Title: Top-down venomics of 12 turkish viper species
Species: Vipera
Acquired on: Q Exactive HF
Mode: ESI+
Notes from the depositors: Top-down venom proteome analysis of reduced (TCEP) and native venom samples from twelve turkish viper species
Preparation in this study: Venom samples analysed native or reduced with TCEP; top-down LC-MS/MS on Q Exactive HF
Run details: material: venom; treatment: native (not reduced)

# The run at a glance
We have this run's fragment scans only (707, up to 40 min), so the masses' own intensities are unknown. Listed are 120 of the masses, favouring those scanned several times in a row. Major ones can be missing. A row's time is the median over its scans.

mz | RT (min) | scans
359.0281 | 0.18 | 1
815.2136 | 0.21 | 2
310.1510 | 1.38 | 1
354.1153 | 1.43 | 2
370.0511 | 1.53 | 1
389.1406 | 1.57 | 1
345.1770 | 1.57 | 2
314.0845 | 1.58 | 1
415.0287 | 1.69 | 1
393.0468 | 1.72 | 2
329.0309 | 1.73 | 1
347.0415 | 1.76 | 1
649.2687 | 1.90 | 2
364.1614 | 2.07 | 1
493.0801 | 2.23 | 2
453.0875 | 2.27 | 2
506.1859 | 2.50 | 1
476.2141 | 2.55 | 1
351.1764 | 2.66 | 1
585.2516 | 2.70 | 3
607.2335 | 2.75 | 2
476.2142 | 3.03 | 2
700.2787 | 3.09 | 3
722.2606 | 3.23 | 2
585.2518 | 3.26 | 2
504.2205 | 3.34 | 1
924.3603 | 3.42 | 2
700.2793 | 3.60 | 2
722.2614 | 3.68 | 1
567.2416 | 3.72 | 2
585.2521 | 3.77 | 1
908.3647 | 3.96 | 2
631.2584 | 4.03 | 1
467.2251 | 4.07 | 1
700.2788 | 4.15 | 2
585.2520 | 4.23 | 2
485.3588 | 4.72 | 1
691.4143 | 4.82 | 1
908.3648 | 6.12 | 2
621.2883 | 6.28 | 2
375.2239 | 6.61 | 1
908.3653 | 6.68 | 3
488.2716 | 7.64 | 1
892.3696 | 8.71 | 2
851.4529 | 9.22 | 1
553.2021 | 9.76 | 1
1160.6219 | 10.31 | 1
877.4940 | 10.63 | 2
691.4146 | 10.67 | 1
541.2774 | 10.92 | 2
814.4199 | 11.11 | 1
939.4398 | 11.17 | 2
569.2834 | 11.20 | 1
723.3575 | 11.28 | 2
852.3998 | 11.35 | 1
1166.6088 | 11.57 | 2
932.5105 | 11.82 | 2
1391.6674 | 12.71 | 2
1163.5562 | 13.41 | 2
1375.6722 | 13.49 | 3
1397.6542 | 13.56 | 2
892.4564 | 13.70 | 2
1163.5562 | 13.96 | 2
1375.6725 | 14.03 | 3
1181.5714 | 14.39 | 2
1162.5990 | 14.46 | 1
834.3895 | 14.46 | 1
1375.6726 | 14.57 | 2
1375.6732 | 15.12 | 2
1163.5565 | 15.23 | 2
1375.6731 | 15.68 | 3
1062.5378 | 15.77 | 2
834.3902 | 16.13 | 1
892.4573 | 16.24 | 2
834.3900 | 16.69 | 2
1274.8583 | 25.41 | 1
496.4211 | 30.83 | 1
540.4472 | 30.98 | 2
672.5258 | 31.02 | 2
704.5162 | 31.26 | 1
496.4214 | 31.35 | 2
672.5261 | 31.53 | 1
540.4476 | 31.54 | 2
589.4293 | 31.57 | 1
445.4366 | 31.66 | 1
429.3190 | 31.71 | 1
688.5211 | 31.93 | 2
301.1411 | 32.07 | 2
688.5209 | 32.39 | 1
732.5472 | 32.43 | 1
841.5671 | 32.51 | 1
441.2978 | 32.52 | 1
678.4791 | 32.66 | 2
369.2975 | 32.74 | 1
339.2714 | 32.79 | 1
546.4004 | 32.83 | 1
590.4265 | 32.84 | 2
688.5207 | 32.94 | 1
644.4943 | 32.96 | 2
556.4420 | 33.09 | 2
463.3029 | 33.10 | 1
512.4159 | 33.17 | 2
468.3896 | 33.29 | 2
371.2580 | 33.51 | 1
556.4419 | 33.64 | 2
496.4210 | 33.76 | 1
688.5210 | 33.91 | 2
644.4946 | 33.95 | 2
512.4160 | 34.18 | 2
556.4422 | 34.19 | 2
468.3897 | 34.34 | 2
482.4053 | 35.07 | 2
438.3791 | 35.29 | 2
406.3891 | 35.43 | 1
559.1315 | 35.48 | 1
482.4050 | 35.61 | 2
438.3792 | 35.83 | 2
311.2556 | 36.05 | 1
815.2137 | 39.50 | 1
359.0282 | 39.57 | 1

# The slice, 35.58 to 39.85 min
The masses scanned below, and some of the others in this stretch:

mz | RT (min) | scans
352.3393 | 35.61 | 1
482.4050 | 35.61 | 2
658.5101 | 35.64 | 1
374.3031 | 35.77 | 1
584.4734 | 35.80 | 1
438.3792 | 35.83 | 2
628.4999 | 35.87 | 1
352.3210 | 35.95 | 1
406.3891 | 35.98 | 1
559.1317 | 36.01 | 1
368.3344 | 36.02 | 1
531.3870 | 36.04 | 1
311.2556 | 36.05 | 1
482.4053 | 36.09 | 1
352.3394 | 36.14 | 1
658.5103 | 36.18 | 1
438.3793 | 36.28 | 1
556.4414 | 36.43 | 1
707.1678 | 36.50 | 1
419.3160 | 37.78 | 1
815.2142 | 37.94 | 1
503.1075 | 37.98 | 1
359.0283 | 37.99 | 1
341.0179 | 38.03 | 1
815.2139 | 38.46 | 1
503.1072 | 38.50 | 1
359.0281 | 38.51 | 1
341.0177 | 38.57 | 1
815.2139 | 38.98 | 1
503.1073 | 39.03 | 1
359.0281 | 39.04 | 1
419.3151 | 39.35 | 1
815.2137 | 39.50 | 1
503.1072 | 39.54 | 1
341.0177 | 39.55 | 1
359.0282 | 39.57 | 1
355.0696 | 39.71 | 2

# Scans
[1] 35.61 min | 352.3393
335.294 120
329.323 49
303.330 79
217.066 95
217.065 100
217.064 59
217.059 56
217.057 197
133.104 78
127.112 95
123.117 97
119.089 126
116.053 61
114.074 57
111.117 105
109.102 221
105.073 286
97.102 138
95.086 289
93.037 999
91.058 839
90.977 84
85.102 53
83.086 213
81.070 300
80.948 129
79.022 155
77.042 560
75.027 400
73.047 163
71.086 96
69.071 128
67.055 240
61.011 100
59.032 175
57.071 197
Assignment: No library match. No formula scored well. Fragments with one fitting formula: 127.112 C8H15O+, 123.117 C9H15+, 111.117 C8H15+, 109.102 C8H13+, 97.102 C7H13+, 95.086 C7H11+, 85.102 C6H13+, 83.086 C6H11+, 81.070 C6H9+, 71.086 C5H11+, 69.071 C5H9+, 67.055 C5H7+, 57.071 C4H9+.

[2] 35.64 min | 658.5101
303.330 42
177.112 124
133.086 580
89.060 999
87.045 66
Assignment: Ion C33H72NO11+, likely [M+NH4]+ of C33H68O11; structure open. (p = 0.77). Likely class: Organooxygen compounds.
Ranked candidates for C33H68O11 [M+NH4]+:
  C13-Alcohol-10-ethoxylate, CCCCCCCCCCCCCOCCOCCOCCOCCOCCOCCOCCOCCOCCOCCO: 0.23
  CCCCCCCCCCCC(C)OCCOCCOCCOCCOCCOCCOCCOCCOCCOCCO: 0.20
  CC(C)CCCCCCCCCCOCCOCCOCCOCCOCCOCCOCCOCCOCCOCCO: 0.05
  something else: 0.52
Peak formulas, by exact mass:
  87.045 C4H7O2+
  89.060 C4H9O2+
  133.086 C6H13O3+
  177.112 C8H17O4+

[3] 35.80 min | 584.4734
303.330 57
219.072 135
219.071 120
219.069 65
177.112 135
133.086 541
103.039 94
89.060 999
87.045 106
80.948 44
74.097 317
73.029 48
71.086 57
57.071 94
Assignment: The ion is C30H66NO9+. (p = 0.97). Likely class: Organooxygen compounds.
Peak formulas, by exact mass:
  57.071 C4H9+
  71.086 C5H11+
  73.029 C3H5O2+
  87.045 C4H7O2+
  89.060 C4H9O2+
  103.039 C4H7O3+
  133.086 C6H13O3+
  177.112 C8H17O4+

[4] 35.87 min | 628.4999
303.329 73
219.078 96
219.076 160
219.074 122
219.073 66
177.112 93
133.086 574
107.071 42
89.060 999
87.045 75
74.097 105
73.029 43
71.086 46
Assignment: [M+NH4]+ of C32H66O10; a weak lead is CCCCCCCCCCCCCCOCCOCCOCCOCCOCCOCCOCCOCCOCCO or something close to it. (p = 0.51). Likely class: Organooxygen compounds.
Ranked candidates for C32H66O10 [M+NH4]+:
  CCCCCCCCCCCCCCOCCOCCOCCOCCOCCOCCOCCOCCOCCO: 0.31
  something else: 0.69
Peak formulas, by exact mass:
  71.086 C5H11+
  73.029 C3H5O2+
  87.045 C4H7O2+
  89.060 C4H9O2+
  107.071 C4H11O3+
  133.086 C6H13O3+
  177.112 C8H17O4+

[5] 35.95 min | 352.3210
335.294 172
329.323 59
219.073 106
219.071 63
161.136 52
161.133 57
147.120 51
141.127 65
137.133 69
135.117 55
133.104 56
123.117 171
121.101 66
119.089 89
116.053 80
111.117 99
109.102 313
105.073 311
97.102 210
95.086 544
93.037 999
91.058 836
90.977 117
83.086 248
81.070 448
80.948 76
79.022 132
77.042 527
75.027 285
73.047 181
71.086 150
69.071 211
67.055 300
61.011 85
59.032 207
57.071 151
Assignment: Ion C22H42NO2+, likely [M+NH4]+ of C22H38O2; structure open. Some main peaks are unassigned, so the spectrum may be mixed.

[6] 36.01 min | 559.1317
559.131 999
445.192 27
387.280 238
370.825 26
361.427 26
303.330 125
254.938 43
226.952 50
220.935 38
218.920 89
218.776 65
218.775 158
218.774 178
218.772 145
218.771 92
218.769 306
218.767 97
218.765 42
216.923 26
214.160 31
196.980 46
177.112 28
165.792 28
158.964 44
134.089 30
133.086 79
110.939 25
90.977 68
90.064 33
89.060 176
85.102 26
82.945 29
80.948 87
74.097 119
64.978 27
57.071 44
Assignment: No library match. No formula scored well. Fragments with one fitting formula: 133.086 C6H13O3+, 89.060 C4H9O2+, 85.102 C6H13+, 74.097 C4H12N+, 57.071 C4H9+.

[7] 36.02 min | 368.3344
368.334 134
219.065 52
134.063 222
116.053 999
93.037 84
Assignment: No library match. Formula candidates: C23H46NS+ 0.09.

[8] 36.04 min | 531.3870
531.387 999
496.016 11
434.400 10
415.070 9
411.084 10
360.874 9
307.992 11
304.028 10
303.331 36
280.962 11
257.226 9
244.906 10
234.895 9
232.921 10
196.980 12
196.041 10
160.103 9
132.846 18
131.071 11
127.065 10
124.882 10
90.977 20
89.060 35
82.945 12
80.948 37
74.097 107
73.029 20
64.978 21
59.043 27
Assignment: The ion is C27H56NaO8+. Another ion of the same compound would help confirm this.

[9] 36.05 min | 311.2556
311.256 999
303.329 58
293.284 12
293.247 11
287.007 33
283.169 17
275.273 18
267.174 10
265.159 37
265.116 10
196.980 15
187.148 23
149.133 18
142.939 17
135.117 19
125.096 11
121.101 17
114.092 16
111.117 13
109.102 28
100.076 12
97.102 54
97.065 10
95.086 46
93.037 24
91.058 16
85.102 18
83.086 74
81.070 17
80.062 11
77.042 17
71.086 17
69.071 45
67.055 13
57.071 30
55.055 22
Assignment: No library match. No formula scored well. Neutral losses: H2O to 293.247. Fragments with one fitting formula: 111.117 C8H15+, 109.102 C8H13+, 100.076 C5H10NO+, 97.102 C7H13+, 97.065 C6H9O+, 95.086 C7H11+, 85.102 C6H13+, 83.086 C6H11+, 81.070 C6H9+, 71.086 C5H11+, 69.071 C5H9+, 67.055 C5H7+, 57.071 C4H9+, 55.055 C4H7+.

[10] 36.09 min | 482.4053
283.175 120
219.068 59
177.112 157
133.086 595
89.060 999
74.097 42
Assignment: Ion C25H56NO7+, likely [M+NH4]+ of C25H52O7; structure open. (p = 0.92). Likely class: Organooxygen compounds.
Ranked candidates for C25H52O7 [M+NH4]+:
  CCCCCCCCCCCCCOCCOCCOCCOCCOCCOCCO: 0.21
  CCCCCCCCCCCC(C)OCCOCCOCCOCCOCCOCCO (in silico): 0.12
  CC(C)CCCCCCCCCCOCCOCCOCCOCCOCCOCCO: 0.03
  something else: 0.64

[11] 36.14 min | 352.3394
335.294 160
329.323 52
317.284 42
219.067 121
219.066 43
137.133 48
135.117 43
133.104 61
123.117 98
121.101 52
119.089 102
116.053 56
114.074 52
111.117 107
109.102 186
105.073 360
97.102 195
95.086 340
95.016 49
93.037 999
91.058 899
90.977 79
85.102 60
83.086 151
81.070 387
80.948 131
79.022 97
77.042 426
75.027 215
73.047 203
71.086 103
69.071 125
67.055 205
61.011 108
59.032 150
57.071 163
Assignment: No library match. No formula scored well. Fragments with one fitting formula: 123.117 C9H15+, 121.101 C9H13+, 111.117 C8H15+, 109.102 C8H13+, 97.102 C7H13+, 95.086 C7H11+, 85.102 C6H13+, 83.086 C6H11+, 81.070 C6H9+, 71.086 C5H11+, 69.071 C5H9+, 67.055 C5H7+, 57.071 C4H9+.

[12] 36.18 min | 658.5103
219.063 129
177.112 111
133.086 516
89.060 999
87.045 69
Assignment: Ion C33H72NO11+, likely [M+NH4]+ of C33H68O11; structure open. (p = 0.76). Likely class: Organooxygen compounds.
Ranked candidates for C33H68O11 [M+NH4]+:
  C13-Alcohol-10-ethoxylate, CCCCCCCCCCCCCOCCOCCOCCOCCOCCOCCOCCOCCOCCOCCO: 0.23
  CCCCCCCCCCCC(C)OCCOCCOCCOCCOCCOCCOCCOCCOCCOCCO: 0.20
  CC(C)CCCCCCCCCCOCCOCCOCCOCCOCCOCCOCCOCCOCCOCCO: 0.05
  something else: 0.52
Peak formulas, by exact mass:
  87.045 C4H7O2+
  89.060 C4H9O2+
  133.086 C6H13O3+
  177.112 C8H17O4+

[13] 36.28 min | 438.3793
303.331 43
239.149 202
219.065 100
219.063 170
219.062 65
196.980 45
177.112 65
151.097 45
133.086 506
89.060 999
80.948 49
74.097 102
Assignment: Ion C23H52NO6+, likely [M+NH4]+ of C23H48O6; structure open. (p = 0.90). Likely class: Organooxygen compounds.
Ranked candidates for C23H48O6 [M+NH4]+:
  2-[2-[2-[2-(2-tridecoxyethoxy)ethoxy]ethoxy]ethoxy]ethanol, CCCCCCCCCCCCCOCCOCCOCCOCCOCCO: 0.19
  CCCCCCCCCCCC(C)OCCOCCOCCOCCOCCO (in silico): 0.13
  something else: 0.68
Peak formulas, by exact mass:
  151.097 C6H15O4+
  239.149 C10H23O6+

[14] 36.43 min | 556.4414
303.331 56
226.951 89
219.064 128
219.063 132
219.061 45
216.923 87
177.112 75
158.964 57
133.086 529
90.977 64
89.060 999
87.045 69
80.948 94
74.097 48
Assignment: Likely Octaethylene glycol monododecyl ether, CCCCCCCCCCCCOCCOCCOCCOCCOCCOCCOCCOCCO or a close isomer (C28H58O9, [M+NH4]+). (p = 0.71). Likely class: Organooxygen compounds. A better scan would help confirm this.
Peak formulas, by exact mass:
  87.045 C4H7O2+
  89.060 C4H9O2+
  133.086 C6H13O3+
  177.112 C8H17O4+

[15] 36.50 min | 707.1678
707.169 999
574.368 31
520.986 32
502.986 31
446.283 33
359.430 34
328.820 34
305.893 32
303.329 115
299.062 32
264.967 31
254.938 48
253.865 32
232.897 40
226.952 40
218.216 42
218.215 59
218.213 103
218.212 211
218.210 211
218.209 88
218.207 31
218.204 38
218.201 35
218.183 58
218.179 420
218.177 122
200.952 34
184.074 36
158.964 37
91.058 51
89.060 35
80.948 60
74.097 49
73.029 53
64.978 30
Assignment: C28H29F2N8O10S+ fits the precursor's mass; [M+H]+ of C28H28F2N8O10S. Structure not assigned.
Peak formulas, by exact mass:
  73.029 C3H5O2+
  74.097 C4H12N+
  89.060 C4H9O2+
  91.058 C4H11S+
  264.967 C4H6FO10S+
  707.169 precursor

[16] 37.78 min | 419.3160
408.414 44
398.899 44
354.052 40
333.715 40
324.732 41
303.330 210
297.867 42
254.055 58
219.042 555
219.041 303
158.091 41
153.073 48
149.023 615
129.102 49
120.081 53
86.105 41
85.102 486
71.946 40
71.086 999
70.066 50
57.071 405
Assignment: Ion C26H43O4+, likely [M+H]+ of C26H42O4; structure open. (p = 1.00). Likely class: Benzene and substituted derivatives.
Ranked candidates for C26H42O4 [M+H]+:
  Maxacalcitol, C=C1C(=CC=C2CCCC3(C)C2CCC3C(C)OCCC(C)(C)O)CC(O)CC1O: 0.35
  Diisononyl phthalate, CC(C)CCCCCCOC(=O)c1ccccc1C(=O)OCCCCCCC(C)C: 0.10
  Octyl decyl phthalate, CCCCCCCCCCOC(=O)c1ccccc1C(=O)OCCCCCCCC: 0.08
  Dinonyl phthalate, CCCCCCCCCOC(=O)c1ccccc1C(=O)OCCCCCCCCC: 0.03
  something else: 0.44
Peak formulas, by exact mass:
  57.071 C4H9+
  71.086 C5H11+
  85.102 C6H13+
  149.023 C8H5O3+

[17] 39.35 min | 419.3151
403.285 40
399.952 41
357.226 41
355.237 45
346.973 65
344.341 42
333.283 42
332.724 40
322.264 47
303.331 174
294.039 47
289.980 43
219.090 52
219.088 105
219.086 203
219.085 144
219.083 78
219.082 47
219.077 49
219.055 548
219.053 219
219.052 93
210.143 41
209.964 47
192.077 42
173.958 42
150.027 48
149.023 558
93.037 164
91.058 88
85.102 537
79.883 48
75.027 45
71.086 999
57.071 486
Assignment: Ion C26H43O4+, likely [M+H]+ of C26H42O4; structure open. (p = 0.86). Likely class: Benzene and substituted derivatives.
Peak formulas, by exact mass:
  57.071 C4H9+
  71.086 C5H11+
  85.102 C6H13+
  149.023 C8H5O3+
  403.285 C25H39O4+ (loss of CH4)

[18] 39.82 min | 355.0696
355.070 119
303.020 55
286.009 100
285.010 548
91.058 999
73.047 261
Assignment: Reads as siloxane background ion. (p = 0.95)

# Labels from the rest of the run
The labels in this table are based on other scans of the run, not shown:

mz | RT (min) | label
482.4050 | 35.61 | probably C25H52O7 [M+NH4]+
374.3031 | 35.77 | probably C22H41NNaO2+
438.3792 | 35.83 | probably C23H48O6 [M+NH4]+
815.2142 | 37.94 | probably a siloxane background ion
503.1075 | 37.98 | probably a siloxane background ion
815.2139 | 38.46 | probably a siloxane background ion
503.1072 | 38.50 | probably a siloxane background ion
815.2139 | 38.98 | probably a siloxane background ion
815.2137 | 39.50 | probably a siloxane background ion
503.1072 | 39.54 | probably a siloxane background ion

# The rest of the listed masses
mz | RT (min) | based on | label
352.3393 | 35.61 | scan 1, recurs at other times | not assigned (perhaps background, or a peak's tail)
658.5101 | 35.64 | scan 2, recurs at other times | probably C33H68O11 [M+NH4]+ (perhaps background, or a peak's tail)
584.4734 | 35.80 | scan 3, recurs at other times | C30H66NO9+ (perhaps background, or a peak's tail)
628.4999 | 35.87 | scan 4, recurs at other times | tentatively CCCCCCCCCCCCCCOCCOCCOCCOCCOCCOCCOCCOCCOCCO or an isomer, C32H66O10 [M+NH4]+, usually a lab contaminant (perhaps background, or a peak's tail)
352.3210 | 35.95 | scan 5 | probably C22H38O2 [M+NH4]+ (the spectrum may be mixed)
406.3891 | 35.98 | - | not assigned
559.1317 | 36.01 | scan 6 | not assigned
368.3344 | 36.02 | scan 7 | not assigned
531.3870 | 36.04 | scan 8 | probably C27H56NaO8+
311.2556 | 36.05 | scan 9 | not assigned
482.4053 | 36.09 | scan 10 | probably C25H52O7 [M+NH4]+
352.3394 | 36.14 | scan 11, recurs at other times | not assigned (perhaps background, or a peak's tail)
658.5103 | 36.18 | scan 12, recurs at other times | probably C33H68O11 [M+NH4]+ (perhaps background, or a peak's tail)
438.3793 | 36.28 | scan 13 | probably C23H48O6 [M+NH4]+
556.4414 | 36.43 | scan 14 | likely Octaethylene glycol monododecyl ether or an isomer, C28H58O9 [M+NH4]+, usually a lab contaminant
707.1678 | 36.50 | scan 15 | probably C28H28F2N8O10S [M+H]+
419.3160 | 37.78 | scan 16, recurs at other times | probably C26H42O4 [M+H]+ (perhaps background, or a peak's tail)
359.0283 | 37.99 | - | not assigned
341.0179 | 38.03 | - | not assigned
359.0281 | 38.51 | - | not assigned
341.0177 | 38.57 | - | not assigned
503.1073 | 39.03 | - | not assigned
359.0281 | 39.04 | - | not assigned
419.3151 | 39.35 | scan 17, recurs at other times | probably C26H42O4 [M+H]+ (perhaps background, or a peak's tail)
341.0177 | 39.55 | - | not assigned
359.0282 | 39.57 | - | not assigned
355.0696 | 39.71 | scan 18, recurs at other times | probably a siloxane background ion (perhaps background, or a peak's tail)